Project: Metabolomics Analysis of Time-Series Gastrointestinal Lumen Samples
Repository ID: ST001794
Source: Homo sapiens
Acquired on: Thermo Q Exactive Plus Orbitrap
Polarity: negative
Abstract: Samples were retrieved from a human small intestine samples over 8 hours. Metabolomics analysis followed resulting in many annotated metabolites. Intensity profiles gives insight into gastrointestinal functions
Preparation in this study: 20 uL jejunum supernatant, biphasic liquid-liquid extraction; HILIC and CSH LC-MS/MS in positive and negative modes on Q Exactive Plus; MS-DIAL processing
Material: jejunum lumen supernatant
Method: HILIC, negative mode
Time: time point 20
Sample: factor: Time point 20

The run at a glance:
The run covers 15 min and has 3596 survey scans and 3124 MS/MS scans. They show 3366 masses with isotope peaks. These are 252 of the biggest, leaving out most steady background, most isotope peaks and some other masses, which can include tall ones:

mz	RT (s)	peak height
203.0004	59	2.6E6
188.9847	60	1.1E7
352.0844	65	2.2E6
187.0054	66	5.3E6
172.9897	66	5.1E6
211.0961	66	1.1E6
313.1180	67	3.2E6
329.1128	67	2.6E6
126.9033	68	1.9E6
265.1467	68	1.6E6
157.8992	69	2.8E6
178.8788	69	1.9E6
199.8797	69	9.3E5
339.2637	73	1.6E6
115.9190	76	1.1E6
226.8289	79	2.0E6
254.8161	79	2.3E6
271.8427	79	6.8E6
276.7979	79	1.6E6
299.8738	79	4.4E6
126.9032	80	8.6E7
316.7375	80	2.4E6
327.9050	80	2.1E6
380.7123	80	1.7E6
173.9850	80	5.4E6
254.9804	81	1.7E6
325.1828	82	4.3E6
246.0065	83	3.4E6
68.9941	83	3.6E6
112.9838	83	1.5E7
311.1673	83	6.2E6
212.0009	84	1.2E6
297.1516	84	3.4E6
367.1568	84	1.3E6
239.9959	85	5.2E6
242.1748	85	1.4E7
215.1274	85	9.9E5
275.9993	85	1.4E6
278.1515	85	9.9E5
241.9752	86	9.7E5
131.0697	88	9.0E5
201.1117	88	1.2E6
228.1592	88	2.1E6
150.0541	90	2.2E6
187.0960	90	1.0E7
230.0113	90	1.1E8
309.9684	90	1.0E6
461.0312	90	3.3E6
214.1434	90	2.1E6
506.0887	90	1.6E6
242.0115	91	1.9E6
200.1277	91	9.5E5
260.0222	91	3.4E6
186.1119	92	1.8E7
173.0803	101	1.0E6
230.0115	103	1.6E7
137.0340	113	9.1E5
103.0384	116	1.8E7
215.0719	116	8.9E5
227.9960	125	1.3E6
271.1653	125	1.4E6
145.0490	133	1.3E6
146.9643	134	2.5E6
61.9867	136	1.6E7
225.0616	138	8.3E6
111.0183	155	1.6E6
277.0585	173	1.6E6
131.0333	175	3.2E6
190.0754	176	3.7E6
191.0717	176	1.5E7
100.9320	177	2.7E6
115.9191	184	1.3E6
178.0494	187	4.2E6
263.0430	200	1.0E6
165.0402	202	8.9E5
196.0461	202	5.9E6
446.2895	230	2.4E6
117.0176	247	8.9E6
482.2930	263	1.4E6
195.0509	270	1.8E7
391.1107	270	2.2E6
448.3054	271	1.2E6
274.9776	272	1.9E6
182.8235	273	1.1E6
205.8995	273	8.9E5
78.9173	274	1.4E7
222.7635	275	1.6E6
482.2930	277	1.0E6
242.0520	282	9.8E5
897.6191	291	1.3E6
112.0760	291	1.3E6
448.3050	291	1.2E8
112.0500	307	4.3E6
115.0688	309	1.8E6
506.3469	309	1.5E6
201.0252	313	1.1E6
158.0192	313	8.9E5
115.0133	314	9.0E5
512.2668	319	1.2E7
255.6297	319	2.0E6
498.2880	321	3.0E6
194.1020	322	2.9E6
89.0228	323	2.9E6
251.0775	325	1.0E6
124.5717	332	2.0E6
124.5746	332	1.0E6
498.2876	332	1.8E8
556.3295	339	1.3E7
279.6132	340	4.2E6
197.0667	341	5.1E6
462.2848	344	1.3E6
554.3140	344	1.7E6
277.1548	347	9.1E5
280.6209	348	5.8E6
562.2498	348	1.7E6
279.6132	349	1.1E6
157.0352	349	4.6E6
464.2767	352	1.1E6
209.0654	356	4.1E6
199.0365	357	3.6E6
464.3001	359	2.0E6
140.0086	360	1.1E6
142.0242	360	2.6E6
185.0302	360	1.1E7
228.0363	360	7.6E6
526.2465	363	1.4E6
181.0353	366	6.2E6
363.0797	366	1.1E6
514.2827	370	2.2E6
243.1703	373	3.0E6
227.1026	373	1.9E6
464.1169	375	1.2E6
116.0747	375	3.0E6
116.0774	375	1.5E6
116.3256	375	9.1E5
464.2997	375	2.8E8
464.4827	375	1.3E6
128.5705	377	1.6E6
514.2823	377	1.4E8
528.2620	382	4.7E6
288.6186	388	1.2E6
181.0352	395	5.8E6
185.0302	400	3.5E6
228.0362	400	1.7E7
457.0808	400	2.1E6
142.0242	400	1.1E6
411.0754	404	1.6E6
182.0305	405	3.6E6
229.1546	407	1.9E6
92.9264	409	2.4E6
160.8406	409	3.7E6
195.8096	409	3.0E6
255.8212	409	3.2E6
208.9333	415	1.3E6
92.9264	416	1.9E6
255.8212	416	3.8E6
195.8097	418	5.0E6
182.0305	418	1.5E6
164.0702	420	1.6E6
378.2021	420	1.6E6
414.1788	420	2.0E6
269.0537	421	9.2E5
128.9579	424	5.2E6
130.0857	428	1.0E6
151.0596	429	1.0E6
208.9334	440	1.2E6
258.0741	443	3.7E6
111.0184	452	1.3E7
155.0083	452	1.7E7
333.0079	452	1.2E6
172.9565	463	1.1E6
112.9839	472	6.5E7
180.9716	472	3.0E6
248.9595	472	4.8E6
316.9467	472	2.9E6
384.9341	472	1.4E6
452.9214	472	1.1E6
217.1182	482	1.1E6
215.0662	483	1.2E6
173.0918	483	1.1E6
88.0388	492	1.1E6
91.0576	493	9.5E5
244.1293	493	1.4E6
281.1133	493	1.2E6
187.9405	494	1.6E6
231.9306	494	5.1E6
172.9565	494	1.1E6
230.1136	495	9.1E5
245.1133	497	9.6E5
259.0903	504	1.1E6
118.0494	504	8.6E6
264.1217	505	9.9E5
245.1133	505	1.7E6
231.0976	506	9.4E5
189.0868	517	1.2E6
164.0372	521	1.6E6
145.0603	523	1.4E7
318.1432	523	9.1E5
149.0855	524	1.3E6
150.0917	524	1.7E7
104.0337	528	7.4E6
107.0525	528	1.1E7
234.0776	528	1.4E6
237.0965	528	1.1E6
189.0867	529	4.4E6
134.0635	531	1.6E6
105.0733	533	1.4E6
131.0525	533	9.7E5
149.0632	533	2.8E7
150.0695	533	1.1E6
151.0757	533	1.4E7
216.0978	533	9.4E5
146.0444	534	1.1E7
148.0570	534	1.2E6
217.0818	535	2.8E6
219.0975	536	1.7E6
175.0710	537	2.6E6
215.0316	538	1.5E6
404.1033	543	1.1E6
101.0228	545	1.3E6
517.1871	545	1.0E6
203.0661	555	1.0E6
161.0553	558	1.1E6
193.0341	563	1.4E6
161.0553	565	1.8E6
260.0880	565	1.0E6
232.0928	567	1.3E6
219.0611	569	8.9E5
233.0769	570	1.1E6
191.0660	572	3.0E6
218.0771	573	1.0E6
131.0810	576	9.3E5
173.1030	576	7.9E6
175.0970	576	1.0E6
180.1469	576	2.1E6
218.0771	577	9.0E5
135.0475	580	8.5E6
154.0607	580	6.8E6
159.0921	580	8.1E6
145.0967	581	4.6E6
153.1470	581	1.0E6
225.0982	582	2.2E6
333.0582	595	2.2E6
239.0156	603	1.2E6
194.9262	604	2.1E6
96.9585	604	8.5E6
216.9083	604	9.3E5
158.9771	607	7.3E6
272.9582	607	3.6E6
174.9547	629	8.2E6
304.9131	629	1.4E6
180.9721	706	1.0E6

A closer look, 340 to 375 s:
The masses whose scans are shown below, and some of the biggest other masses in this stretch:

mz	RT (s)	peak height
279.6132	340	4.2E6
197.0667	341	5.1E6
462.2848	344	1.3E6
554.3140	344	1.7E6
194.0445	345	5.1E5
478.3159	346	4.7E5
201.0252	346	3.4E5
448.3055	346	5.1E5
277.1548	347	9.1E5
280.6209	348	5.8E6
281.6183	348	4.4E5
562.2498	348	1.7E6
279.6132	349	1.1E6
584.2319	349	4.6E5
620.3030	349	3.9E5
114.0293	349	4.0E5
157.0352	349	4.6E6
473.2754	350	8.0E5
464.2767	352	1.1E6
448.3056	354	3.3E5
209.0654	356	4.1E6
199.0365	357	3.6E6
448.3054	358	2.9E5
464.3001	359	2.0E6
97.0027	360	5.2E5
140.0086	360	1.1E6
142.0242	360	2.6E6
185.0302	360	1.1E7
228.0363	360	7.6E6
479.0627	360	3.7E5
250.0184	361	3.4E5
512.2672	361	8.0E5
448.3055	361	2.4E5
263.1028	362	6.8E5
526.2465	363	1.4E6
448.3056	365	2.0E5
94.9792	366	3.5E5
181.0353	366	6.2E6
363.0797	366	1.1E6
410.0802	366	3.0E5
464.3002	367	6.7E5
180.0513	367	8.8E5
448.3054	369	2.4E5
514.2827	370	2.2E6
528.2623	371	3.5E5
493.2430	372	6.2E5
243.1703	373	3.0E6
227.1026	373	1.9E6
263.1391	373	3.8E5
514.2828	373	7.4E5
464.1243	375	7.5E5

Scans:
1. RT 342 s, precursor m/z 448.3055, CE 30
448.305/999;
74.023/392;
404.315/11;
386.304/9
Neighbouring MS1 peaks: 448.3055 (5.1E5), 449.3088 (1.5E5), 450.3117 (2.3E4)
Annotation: The ion is C26H42NO5-. (p = 1.00)

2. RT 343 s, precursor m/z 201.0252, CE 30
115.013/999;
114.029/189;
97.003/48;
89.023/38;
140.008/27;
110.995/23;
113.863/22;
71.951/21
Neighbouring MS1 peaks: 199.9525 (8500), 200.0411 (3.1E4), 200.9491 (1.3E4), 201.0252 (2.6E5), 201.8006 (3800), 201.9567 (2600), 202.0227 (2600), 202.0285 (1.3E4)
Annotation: Peaks explained: 115.013 C3H3N2O3-, 114.029 C3H4N3O2-, 97.003 C3HN2O2-. Ion formula probably C5H5N4O5-. (p = 0.67).
Structure candidates for C5H6N4O5 [M-H]-, most likely first:
NC(=O)NC1=NC(=O)NC1(O)C(=O)O 0.08
4-(carbamoylamino)-2,5-dioxoimidazolidine-4-carboxylic acid, NC(=O)NC1(C(=O)O)NC(=O)NC1=O 0.08
4,5-dihydroxy-7,9-dihydro-3H-purine-2,6,8-trione, O=C1NC(=O)C2(O)NC(=O)NC2(O)N1 0.07
N-carbamoyl-4-hydroxy-2,5-dioxoimidazolidine-4-carboxamide, NC(=O)NC(=O)C1(O)NC(=O)NC1=O 0.06
(1,4,5-trihydroxy-6-oxopyrimidin-2-yl)urea, NC(=O)Nc1nc(O)c(O)c(=O)n1O 0.05
other 0.66

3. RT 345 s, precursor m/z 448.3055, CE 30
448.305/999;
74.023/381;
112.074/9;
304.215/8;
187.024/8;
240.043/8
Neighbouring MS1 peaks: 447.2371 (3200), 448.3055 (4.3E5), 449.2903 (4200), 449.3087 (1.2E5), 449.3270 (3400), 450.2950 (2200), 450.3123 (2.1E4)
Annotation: The ion is C26H42NO5-. (p = 1.00)

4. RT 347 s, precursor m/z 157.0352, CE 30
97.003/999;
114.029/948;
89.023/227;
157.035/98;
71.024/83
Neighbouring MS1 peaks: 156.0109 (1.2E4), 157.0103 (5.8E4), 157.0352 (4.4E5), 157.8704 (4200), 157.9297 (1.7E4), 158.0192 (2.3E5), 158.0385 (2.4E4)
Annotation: Assigned product ions: 114.029 C3H4N3O2-, 97.003 C3HN2O2-, 71.024 C2H3N2O-. Allantoin, C4H6N4O3, [M-H]-, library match (level 2). SMILES N(C(N)=O)C1NC(=O)NC1=O Alternative with the same formula: allantonin (NC(=O)Nc1[nH]c(=O)[nH]c1O).

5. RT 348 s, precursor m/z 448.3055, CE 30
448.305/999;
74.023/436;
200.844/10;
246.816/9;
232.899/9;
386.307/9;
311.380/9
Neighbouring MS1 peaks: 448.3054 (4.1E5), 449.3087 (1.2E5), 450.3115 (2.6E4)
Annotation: The ion is C26H42NO5-. (p = 0.99)

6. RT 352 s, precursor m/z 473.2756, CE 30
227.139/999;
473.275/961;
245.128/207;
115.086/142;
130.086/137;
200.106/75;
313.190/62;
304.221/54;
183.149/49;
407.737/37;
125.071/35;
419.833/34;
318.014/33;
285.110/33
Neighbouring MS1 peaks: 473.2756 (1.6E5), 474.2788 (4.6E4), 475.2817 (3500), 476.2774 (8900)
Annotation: The ion is C25H37N4O5-. (p = 0.97) Likely class: Polypeptides.

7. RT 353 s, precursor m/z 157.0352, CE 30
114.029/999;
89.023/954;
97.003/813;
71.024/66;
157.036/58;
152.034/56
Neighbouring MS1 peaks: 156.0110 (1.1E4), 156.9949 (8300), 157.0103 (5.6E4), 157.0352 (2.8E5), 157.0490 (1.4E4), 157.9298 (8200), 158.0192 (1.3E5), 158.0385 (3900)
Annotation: Peaks explained: 114.029 C3H4N3O2-, 97.003 C3HN2O2-, 71.024 C2H3N2O-. The ion is C4H5N4O3-. (p = 0.92)

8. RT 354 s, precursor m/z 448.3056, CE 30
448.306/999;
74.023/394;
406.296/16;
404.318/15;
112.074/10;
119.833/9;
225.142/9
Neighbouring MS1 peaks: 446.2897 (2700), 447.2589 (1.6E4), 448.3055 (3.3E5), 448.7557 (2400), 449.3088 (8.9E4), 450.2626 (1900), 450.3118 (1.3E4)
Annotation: The ion is C26H42NO5-. (p = 1.00)

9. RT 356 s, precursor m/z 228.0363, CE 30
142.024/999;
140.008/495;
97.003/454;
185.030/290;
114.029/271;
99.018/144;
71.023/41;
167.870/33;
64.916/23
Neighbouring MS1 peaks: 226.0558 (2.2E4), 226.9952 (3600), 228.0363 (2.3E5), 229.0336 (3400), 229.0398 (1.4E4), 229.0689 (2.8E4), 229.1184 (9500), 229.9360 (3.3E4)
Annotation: Ion formula probably C6H6N5O5-. (p = 0.71)

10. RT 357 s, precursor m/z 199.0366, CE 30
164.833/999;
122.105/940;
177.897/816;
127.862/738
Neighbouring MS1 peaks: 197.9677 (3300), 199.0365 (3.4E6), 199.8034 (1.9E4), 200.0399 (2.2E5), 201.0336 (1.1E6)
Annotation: Likely inorganic or metal-containing ion. (p = 0.65)

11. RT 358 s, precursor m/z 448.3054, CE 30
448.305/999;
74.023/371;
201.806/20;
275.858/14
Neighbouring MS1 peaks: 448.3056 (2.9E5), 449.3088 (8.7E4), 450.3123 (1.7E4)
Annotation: The ion is C26H42NO5-. (p = 0.97)

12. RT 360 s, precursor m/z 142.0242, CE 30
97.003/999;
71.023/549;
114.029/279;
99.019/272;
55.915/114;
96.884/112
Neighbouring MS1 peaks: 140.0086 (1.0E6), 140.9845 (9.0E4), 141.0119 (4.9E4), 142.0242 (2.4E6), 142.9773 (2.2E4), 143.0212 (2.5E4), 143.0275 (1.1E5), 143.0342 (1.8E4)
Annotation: Elutes with scan 9, whose fragments include this mass, so it may be a piece formed before the scan. Without that clue: Peaks explained: 114.029 C3H4N3O2-, 97.003 C3HN2O2-, 71.023 C2H3N2O-. Ion formula probably C4H4N3O3-. (p = 0.72)

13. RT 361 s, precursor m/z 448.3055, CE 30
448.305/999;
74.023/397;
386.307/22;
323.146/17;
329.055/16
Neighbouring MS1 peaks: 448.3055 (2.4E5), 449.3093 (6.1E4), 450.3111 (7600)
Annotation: The ion is C26H42NO5-. (p = 0.94)

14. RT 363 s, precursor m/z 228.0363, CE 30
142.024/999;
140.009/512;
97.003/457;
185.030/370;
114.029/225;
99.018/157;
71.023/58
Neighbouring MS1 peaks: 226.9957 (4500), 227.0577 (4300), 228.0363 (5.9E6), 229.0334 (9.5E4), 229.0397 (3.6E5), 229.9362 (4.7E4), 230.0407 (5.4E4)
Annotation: Peaks explained: 142.024 C4H4N3O3-, 140.009 C4H2N3O3-. Ion formula probably C6H6N5O5-. (p = 0.71)

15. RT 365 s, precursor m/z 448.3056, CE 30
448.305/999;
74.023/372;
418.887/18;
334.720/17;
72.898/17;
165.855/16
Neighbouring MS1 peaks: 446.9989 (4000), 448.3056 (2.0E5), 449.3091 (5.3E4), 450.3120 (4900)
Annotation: The ion is C26H42NO5-. (p = 0.99)

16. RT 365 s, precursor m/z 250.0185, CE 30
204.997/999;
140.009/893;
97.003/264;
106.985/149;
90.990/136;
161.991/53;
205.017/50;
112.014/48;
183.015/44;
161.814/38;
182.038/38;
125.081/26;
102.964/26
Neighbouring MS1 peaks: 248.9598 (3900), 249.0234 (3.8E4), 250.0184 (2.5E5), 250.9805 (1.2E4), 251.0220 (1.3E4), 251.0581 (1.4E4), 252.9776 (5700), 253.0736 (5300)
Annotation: Appears at about the same time as scan 9, and the two masses fit one molecule, C6H7N5O5, as [M-H]- there and [M+Na-2H]- here. That would make the ion C6H5N5NaO5-.

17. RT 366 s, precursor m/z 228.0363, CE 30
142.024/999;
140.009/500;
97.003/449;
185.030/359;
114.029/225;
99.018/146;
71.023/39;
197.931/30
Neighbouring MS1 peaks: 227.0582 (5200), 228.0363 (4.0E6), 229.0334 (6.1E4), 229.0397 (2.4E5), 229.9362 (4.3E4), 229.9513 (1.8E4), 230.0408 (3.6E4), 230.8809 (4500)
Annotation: Fragments: 185.030 C5H5N4O4-, 142.024 C4H4N3O3-, 140.009 C4H2N3O3-, 114.029 C3H4N3O2-, 99.018 C3H3N2O2-, 97.003 C3HN2O2-. Ion formula probably C6H6N5O5-. (p = 0.71)

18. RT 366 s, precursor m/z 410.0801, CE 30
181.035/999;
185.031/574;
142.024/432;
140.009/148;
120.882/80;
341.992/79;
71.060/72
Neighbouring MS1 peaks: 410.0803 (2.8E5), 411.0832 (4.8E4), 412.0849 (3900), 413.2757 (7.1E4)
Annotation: Ranked ion formulas (unconfirmed): C20H16N3O5S-, score 0.25.

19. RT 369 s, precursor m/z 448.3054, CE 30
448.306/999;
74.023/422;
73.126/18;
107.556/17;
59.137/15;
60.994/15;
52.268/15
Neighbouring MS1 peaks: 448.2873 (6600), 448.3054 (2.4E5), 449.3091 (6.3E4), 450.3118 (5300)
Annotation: The ion is C26H42NO5-. A better scan would help confirm this. (p = 0.98)

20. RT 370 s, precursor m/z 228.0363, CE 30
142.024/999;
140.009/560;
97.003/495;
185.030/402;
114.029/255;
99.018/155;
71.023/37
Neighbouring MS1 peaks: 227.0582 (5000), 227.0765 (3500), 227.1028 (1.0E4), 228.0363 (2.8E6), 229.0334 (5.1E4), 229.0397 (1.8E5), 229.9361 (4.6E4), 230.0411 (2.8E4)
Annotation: Peaks explained: 142.024 C4H4N3O3-, 140.009 C4H2N3O3-, 97.003 C3HN2O2-. Ion formula probably C6H6N5O5-. (p = 0.71)

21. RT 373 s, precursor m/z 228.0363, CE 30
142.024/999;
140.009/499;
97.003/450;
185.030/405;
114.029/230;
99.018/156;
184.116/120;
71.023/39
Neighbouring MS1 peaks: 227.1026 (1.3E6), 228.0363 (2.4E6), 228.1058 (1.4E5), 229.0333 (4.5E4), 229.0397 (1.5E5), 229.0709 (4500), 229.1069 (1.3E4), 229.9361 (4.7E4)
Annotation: Fragment formulas: 142.024 C4H4N3O3-, 140.009 C4H2N3O3-, 97.003 C3HN2O2-. Ion formula probably C6H6N5O5-. (p = 0.71)

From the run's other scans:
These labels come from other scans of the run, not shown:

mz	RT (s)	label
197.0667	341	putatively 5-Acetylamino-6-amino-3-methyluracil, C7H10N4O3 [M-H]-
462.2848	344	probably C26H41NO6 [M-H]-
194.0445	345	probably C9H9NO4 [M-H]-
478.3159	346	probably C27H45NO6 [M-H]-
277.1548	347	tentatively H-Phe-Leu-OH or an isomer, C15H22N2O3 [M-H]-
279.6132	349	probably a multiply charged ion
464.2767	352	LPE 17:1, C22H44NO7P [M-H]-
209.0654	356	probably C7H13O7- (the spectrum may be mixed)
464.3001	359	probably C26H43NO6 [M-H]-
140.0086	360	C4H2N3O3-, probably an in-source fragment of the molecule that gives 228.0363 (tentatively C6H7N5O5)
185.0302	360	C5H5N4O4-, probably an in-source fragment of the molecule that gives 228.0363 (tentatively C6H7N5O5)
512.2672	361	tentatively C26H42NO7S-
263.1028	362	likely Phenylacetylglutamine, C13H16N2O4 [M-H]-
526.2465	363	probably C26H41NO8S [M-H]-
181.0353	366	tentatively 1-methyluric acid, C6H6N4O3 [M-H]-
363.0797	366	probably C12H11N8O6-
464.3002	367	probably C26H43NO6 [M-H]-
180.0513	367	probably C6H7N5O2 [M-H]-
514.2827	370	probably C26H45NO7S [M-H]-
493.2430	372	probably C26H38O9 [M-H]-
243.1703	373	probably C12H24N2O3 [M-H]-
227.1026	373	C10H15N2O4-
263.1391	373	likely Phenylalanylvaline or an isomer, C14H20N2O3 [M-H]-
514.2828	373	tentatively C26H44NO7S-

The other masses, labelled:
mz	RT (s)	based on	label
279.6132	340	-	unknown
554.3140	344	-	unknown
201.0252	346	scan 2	tentatively C5H5N4O5-
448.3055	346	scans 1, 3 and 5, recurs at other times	C26H42NO5- (perhaps background, or a peak's tail)
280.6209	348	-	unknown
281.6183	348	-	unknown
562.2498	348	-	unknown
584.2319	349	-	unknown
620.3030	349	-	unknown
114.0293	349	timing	probably an in-source fragment of the molecule that gives 157.0352 (putatively Allantoin or an isomer)
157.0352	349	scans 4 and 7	putatively Allantoin or an isomer, C4H6N4O3 [M-H]-
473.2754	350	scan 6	C25H37N4O5-
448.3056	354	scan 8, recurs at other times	C26H42NO5- (perhaps background, or a peak's tail)
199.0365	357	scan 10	probably an inorganic or metal-containing ion
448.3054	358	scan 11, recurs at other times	C26H42NO5- (perhaps background, or a peak's tail)
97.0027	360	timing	probably an in-source fragment of the molecule that gives 228.0363 (tentatively C6H7N5O5)
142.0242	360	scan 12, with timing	C4H4N3O3-, probably an in-source fragment of the molecule that gives 228.0363 (tentatively C6H7N5O5)
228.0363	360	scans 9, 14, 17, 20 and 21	tentatively C6H6N5O5-, which with 250.0184, 479.0627, 97.0027, 140.0086, 142.0242 and 185.0302 fits [M-H]- of C6H7N5O5
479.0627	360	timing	probably [2M+Na-2H]- of the molecule that gives 228.0363 (tentatively C6H7N5O5)
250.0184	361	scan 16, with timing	probably [M+Na-2H]- of the molecule that gives 228.0363 (tentatively C6H7N5O5)
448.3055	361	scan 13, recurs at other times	C26H42NO5- (perhaps background, or a peak's tail)
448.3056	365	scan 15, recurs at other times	C26H42NO5- (perhaps background, or a peak's tail)
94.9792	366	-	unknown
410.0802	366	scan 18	unknown
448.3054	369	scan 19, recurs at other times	probably C26H42NO5- (perhaps background, or a peak's tail)
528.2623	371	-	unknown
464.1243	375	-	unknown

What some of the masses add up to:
- At 349 s, 2 masses probably come from one molecule, putatively Allantoin or an isomer (C4H6N4O3): 157.0352 [M-H]- and 114.0293 fragment.
- At 360 s, 7 masses probably come from one molecule, C6H7N5O5: 228.0363 [M-H]-, 250.0184 [M+Na-2H]-, 479.0627 [2M+Na-2H]-, 97.0027 fragment, 140.0086 fragment, 142.0242 fragment and 185.0302 fragment.